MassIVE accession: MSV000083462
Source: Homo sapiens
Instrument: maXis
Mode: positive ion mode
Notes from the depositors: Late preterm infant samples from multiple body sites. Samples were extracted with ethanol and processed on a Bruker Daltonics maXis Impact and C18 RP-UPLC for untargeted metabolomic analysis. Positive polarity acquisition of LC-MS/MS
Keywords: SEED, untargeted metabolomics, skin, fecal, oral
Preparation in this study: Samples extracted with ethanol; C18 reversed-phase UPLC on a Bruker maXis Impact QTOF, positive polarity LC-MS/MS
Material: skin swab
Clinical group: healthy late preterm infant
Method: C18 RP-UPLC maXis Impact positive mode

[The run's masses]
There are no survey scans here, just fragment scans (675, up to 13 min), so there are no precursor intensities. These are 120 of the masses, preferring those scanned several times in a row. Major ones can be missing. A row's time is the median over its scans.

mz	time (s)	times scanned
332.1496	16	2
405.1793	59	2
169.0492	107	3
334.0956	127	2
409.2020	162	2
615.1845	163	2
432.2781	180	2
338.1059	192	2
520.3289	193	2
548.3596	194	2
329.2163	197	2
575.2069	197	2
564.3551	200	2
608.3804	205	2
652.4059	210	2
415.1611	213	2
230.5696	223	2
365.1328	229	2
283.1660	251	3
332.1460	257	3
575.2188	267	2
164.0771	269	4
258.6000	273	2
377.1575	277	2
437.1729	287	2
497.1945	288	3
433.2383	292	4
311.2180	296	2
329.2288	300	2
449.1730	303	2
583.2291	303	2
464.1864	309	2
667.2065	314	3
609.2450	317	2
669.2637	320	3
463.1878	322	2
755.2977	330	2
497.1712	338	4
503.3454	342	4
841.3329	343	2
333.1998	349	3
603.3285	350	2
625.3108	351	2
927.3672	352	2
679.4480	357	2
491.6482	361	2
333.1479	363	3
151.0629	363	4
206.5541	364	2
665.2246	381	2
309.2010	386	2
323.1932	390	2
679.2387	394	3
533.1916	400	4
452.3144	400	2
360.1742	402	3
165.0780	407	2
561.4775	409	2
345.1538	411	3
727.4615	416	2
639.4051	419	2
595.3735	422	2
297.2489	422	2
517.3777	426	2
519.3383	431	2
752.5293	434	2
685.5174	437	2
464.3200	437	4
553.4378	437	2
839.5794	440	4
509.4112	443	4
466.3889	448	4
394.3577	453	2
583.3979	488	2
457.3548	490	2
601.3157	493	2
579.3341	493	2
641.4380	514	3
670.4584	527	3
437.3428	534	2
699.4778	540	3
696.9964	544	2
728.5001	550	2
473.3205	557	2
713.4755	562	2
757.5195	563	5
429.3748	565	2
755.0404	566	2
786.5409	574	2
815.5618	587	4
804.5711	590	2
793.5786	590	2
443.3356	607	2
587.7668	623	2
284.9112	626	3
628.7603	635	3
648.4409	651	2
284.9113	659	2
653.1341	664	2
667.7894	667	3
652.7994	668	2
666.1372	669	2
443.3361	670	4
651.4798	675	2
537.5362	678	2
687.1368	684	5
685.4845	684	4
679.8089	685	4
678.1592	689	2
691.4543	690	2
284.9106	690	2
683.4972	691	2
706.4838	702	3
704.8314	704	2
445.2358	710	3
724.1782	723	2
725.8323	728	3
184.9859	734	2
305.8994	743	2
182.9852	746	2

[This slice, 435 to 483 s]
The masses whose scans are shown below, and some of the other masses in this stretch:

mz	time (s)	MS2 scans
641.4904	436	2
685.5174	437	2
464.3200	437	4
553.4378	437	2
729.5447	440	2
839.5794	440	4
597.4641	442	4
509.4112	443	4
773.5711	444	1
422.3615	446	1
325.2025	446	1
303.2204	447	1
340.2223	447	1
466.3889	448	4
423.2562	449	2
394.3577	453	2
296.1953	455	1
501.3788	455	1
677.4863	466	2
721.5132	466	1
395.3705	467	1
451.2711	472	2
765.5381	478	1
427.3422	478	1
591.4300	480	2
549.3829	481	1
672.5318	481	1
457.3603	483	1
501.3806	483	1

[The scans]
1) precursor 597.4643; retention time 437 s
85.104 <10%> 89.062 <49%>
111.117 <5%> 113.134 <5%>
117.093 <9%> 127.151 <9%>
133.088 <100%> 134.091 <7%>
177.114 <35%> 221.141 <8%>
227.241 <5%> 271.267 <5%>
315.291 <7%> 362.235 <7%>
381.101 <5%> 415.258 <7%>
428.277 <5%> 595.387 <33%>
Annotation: C31H65O10+; most likely C31H64O10 as [M+H]+. No structure assigned. A better scan would help confirm this. (p = 0.75).
Ranked candidates for C31H64O10 [M+H]+:
- CCCCCCCCCCCCCOCCOCCOCCOCCOCCOCCOCCOCCOCCO (0.19)
- CC(C)CCCCCCCCCCOCCOCCOCCOCCOCCOCCOCCOCCOCCO (0.03)
- not listed (0.78)
Peaks:
- m/z 415.258 C18H39O10+ loss of C13H26
- m/z 315.291 C19H39O3+
- m/z 271.267 C17H35O2+
- m/z 221.141 C10H21O5+
- m/z 177.114 C8H17O4+
- m/z 133.088 C6H13O3+
- m/z 113.134 C8H17+
- m/z 111.117 C8H15+

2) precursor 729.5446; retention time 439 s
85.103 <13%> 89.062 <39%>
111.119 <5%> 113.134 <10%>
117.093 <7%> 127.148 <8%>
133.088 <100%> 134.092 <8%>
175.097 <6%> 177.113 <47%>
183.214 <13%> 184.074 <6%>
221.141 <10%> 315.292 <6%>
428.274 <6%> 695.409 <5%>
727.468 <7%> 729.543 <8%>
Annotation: Ion formula probably C37H77O13+. This ion alone may not settle the call. (p = 0.82).
Peaks:
- m/z 729.543 C37H77O13+ precursor
- m/z 315.292 C19H39O3+
- m/z 221.141 C10H21O5+
- m/z 177.113 C8H17O4+
- m/z 175.097 C8H15O4+
- m/z 133.088 C6H13O3+
- m/z 127.148 C9H19+
- m/z 113.134 C8H17+
- m/z 111.119 C8H15+
- m/z 89.062 C4H9O2+
- m/z 85.103 C6H13+

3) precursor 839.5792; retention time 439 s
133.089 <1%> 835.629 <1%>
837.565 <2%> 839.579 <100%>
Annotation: Ion formula probably C41H84NaO15+. A better scan would help confirm this.

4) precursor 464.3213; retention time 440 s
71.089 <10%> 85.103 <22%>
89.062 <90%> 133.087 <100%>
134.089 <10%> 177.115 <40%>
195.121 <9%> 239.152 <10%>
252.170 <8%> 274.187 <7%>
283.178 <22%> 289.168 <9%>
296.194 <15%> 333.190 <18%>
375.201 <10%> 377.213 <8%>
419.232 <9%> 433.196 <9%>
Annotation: Fragments with one fitting formula: 85.103 C6H13+.

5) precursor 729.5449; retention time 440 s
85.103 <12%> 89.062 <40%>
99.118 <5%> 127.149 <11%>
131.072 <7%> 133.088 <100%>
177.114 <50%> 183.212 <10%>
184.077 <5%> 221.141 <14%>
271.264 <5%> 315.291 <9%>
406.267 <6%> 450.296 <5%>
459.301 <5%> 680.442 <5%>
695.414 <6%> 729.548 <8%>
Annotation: Ion formula probably C37H77O13+. This ion alone may not settle the call. (p = 0.83).
Peaks:
- m/z 315.291 C19H39O3+
- m/z 271.264 C17H35O2+
- m/z 221.141 C10H21O5+
- m/z 183.212 C13H27+
- m/z 177.114 C8H17O4+
- m/z 133.088 C6H13O3+
- m/z 131.072 C6H11O3+
- m/z 127.149 C9H19+
- m/z 99.118 C7H15+
- m/z 89.062 C4H9O2+
- m/z 85.103 C6H13+

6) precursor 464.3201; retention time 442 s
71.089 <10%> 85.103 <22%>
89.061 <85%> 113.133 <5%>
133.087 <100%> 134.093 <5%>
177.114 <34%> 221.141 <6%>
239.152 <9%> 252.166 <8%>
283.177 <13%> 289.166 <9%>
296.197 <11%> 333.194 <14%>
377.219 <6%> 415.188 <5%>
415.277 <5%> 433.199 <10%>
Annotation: Fragments with one fitting formula: 113.133 C8H17+, 89.061 C4H9O2+. Commonly read as 89.061 (polyethylene glycol unit), though other structures fit.

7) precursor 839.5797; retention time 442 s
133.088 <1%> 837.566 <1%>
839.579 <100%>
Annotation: Ion formula probably C41H84NaO15+. A better scan would help confirm this. (p = 0.69).
Ranked candidates for C41H84O15 [M+Na]+:
- CCCCCCCCCCCCCOCCOCCOCCOCCOCCOCCOCCOCCOCCOCCOCCOCCOCCOCCO (0.29)
- CC(C)CCCCCCCCCCOCCOCCOCCOCCOCCOCCOCCOCCOCCOCCOCCOCCOCCOCCO (0.03)
- not listed (0.68)
Peaks:
- m/z 839.579 C41H84NaO15+ precursor
- m/z 133.088 C6H13O3+

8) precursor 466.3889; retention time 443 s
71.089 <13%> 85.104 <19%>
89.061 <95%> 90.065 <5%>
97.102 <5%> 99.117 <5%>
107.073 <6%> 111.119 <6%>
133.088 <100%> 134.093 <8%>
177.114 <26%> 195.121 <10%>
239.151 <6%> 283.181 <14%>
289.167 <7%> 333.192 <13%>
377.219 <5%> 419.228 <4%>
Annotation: Fragments with one fitting formula: 97.102 C7H13+, 89.061 C4H9O2+. Commonly read as 89.061 (polyethylene glycol unit), though other structures fit.

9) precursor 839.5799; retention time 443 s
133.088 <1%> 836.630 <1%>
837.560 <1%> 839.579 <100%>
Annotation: Ion formula probably C41H84NaO15+. A better scan would help confirm this.

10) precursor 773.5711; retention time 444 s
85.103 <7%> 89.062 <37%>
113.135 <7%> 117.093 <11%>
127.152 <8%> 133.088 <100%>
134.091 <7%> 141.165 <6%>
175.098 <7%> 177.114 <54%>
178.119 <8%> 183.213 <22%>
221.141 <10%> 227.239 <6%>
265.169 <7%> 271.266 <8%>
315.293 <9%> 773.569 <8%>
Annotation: Ion formula probably C39H81O14+. This ion alone may not settle the call. (p = 0.68).
Peaks:
- m/z 773.569 C39H81O14+ precursor
- m/z 315.293 C19H39O3+
- m/z 271.266 C17H35O2+
- m/z 227.239 C15H31O+
- m/z 221.141 C10H21O5+
- m/z 183.213 C13H27+
- m/z 177.114 C8H17O4+
- m/z 175.098 C8H15O4+
- m/z 141.165 C10H21+
- m/z 133.088 C6H13O3+
- m/z 113.135 C8H17+

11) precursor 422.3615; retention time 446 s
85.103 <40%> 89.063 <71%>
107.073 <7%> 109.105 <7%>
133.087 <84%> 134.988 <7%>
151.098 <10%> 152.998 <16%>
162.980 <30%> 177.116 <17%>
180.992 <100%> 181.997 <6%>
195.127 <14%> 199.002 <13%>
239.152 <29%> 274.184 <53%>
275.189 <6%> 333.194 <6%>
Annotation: Fragments with one fitting formula: 85.103 C6H13+.

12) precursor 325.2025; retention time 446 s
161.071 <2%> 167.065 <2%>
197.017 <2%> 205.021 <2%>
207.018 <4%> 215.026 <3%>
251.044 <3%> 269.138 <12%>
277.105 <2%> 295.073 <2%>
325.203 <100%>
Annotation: Composition C16H30NaO5+; not identified further. This ion alone may not settle the call.

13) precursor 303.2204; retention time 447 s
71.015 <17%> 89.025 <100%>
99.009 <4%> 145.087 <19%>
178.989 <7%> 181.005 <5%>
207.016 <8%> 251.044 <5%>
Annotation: C16H31O5+; most likely C16H30O5 as [M+H]+. No structure assigned. A better scan would help confirm this. (p = 0.74).
Ranked candidates for C16H30O5 [M+H]+:
- dibutyl 2-butoxybutanedioate, CCCCOC(=O)CC(OCCCC)C(=O)OCCCC (0.42)
- bis(2-methylpropyl) 2-(2-methylpropoxy)butanedioate, CC(C)COC(=O)CC(OCC(C)C)C(=O)OCC(C)C (0.07)
- not listed (0.51)
Peaks:
- m/z 145.087 C7H13O3+ loss of C9H18O2
- m/z 99.009 C4H3O3+
- m/z 89.025 C3H5O3+

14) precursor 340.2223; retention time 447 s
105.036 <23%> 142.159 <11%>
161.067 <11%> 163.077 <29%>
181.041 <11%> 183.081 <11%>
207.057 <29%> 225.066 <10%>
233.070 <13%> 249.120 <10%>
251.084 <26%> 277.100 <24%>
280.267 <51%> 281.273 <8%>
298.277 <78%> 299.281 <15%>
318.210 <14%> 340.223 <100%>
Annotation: Fragments with one fitting formula: 142.159 C9H20N+.

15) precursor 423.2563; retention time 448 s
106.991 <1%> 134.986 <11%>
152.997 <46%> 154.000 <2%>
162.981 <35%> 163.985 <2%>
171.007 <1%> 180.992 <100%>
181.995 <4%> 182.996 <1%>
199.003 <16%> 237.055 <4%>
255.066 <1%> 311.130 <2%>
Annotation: [M+H]+ of C20H39O7P; best candidate, uncertain: dibutyl 2-dibutoxyphosphorylbutanedioate, CCCCOC(=O)CC(C(=O)OCCCC)P(=O)(OCCCC)OCCCC. A better scan would help confirm this. (p = 0.52).
Ranked candidates for C20H39O7P [M+H]+:
- dibutyl 2-dibutoxyphosphorylbutanedioate, CCCCOC(=O)CC(C(=O)OCCCC)P(=O)(OCCCC)OCCCC (0.52)
- not listed (0.48)
Peaks:
- m/z 237.055 C8H14O6P+ loss of C12H26O
- m/z 180.992 C4H6O6P+
- m/z 162.981 C4H4O5P+
- m/z 152.997 C3H6O5P+
- m/z 134.986 C3H4O4P+

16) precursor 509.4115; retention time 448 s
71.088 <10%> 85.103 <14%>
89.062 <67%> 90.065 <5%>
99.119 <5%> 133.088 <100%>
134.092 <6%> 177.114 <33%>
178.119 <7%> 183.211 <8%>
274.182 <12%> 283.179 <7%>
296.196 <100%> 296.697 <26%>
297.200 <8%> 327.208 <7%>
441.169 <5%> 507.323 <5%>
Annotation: C27H57O8+; most likely C27H56O8 as [M+H]+. No structure assigned. A better scan would help confirm this. (p = 0.76).
Ranked candidates for C27H56O8 [M+H]+:
- CCCCCCCCCCCCCOCCOCCOCCOCCOCCOCCOCCO (0.09)
- CC(C)CCCCCCCCCCOCCOCCOCCOCCOCCOCCOCCO (0.07)
- not listed (0.84)
Peaks:
- m/z 283.179 C12H27O7+
- m/z 183.211 C13H27+
- m/z 99.119 C7H15+
- m/z 85.103 C6H13+

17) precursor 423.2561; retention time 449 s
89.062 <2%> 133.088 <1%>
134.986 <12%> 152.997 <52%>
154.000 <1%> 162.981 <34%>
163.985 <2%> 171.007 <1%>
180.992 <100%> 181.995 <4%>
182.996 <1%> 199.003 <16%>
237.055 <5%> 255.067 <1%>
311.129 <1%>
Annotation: [M+H]+ of C20H39O7P; best candidate, uncertain: dibutyl 2-dibutoxyphosphorylbutanedioate, CCCCOC(=O)CC(C(=O)OCCCC)P(=O)(OCCCC)OCCCC. A better scan would help confirm this. (p = 0.51).
Ranked candidates for C20H39O7P [M+H]+:
- dibutyl 2-dibutoxyphosphorylbutanedioate, CCCCOC(=O)CC(C(=O)OCCCC)P(=O)(OCCCC)OCCCC (0.51)
- not listed (0.49)
Peaks:
- m/z 237.055 C8H14O6P+ loss of C12H26O
- m/z 180.992 C4H6O6P+
- m/z 162.981 C4H4O5P+
- m/z 152.997 C3H6O5P+
- m/z 134.986 C3H4O4P+

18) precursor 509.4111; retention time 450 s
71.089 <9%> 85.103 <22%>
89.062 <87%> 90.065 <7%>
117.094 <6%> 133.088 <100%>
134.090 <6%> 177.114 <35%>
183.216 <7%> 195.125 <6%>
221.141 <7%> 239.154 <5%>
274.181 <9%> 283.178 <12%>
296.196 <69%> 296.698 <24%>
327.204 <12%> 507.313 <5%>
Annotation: Ion formula probably C27H57O8+. A better scan would help confirm this. Some main peaks are unassigned, so the spectrum may be mixed.

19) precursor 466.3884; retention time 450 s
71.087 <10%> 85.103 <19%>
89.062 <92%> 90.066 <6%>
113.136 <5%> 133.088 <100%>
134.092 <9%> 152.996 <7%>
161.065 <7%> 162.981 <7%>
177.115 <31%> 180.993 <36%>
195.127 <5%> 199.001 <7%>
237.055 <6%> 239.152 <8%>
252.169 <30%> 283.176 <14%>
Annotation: Fragments with one fitting formula: 89.062 C4H9O2+, 85.103 C6H13+, 71.087 C5H11+. Commonly read as 89.062 (polyethylene glycol unit), though other structures fit.

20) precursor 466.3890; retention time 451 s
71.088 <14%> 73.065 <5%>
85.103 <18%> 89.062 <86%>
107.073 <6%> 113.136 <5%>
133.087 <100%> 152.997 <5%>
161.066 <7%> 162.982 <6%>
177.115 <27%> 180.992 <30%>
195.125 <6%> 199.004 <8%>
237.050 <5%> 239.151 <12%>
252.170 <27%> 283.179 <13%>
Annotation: Fragments with one fitting formula: 89.062 C4H9O2+, 85.103 C6H13+. Commonly read as 89.062 (polyethylene glycol unit), though other structures fit.

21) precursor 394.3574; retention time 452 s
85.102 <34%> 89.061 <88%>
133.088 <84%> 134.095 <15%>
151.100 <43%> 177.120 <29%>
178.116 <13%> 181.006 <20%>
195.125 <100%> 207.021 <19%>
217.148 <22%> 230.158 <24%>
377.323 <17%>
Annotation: Composition C21H48NO5+; not identified further. A better scan would help confirm this.

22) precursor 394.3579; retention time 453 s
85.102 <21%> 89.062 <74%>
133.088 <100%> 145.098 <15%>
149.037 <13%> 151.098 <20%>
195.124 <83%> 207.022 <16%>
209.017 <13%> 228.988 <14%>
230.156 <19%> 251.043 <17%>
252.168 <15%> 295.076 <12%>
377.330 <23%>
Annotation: [M+NH4]+ of C21H44O5; a weak lead is 2-[2-[2-(2-tridecoxyethoxy)ethoxy]ethoxy]ethanol, CCCCCCCCCCCCCOCCOCCOCCOCCO or something close to it. (p = 0.60). Likely class: Organooxygen compounds.
Peaks:
- m/z 377.330 C21H45O5+ loss of NH3
- m/z 195.124 C8H19O5+ loss of C13H29N
- m/z 151.098 C6H15O4+
- m/z 85.102 C6H13+

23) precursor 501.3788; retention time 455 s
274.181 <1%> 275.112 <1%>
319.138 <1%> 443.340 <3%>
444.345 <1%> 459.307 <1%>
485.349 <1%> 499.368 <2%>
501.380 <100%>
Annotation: Formula candidates: C28H53O7+, score 0.32.

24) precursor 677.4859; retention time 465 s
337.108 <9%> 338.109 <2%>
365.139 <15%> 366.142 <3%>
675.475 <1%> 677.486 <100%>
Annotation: Ion formula probably C34H70NaO11+. This ion alone may not settle the call.

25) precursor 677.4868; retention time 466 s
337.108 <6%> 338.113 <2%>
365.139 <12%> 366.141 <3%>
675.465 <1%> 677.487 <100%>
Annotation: Ion formula probably C34H70NaO11+. This ion alone may not settle the call.

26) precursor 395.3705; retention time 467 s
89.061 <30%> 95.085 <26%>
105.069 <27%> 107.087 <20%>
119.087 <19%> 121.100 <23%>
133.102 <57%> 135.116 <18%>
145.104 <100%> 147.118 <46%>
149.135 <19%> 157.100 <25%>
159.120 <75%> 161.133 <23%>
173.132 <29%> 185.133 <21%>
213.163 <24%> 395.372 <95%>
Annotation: C29H47+; most likely C29H50O2 as [M+H-2H2O]+. No structure assigned. (p = 0.88). Likely class: Steroids and steroid derivatives.
Peaks:
- m/z 395.372 C29H47+ precursor
- m/z 213.163 C16H21+ loss of C13H26
- m/z 185.133 C14H17+
- m/z 173.132 C13H17+
- m/z 161.133 C12H17+
- m/z 157.100 C12H13+
- m/z 149.135 C11H17+
- m/z 147.118 C11H15+
- m/z 135.116 C10H15+
- m/z 133.102 C10H13+
- m/z 121.100 C9H13+
- m/z 119.087 C9H11+
- m/z 107.087 C8H11+
- m/z 105.069 C8H9+
- m/z 95.085 C7H11+

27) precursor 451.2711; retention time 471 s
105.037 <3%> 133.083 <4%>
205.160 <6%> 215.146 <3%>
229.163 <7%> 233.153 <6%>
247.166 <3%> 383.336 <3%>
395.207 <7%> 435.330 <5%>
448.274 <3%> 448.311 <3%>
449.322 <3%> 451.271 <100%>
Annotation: Ion formula probably C23H40NaO7+. This ion alone may not settle the call.

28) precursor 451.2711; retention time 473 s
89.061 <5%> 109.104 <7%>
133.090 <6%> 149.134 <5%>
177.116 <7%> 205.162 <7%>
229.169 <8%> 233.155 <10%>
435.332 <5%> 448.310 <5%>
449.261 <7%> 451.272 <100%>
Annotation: Ion formula probably C23H40NaO7+. This ion alone may not settle the call.

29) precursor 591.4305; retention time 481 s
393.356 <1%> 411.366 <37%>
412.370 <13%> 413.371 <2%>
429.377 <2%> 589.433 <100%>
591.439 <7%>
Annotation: Composition C35H59O7+; not identified further. A better scan would help confirm this. Some main peaks are unassigned, so the spectrum may be mixed.

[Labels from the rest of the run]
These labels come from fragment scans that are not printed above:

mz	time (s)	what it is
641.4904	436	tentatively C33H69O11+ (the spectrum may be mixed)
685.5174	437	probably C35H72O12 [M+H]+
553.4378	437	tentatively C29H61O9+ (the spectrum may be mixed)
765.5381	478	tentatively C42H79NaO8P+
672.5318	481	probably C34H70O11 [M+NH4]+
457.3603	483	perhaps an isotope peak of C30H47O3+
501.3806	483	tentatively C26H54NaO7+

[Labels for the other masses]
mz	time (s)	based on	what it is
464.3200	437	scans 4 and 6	unlabelled
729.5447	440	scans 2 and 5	tentatively C37H77O13+
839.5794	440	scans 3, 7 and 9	tentatively C41H84NaO15+
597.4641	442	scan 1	probably C31H64O10 [M+H]+
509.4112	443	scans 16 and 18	probably C27H56O8 [M+H]+
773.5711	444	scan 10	tentatively C39H81O14+
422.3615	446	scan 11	unlabelled
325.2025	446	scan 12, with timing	probably [M+Na]+ of the molecule that gives 303.2204 (C16H30O5)
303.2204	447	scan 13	probably C16H30O5 [M+H]+
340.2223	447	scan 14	unlabelled
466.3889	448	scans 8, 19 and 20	unlabelled
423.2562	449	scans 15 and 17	tentatively dibutyl 2-dibutoxyphosphorylbutanedioate, C20H39O7P [M+H]+, usually a lab contaminant
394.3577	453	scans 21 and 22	tentatively 2-[2-[2-(2-tridecoxyethoxy)ethoxy]ethoxy]ethanol or an isomer, C21H44O5 [M+NH4]+, usually a lab contaminant
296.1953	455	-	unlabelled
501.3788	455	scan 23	unlabelled
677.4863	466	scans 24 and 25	tentatively C34H70NaO11+
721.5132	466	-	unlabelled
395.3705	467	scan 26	probably C29H50O2 [M+H-2H2O]+
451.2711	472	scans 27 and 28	tentatively C23H40NaO7+
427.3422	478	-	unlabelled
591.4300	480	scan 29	probably C35H59O7+ (the spectrum may be mixed)
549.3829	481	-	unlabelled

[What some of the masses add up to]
- At 447 s, 2 masses probably come from one molecule, C16H30O5: 303.2204 [M+H]+ and 325.2025 [M+Na]+.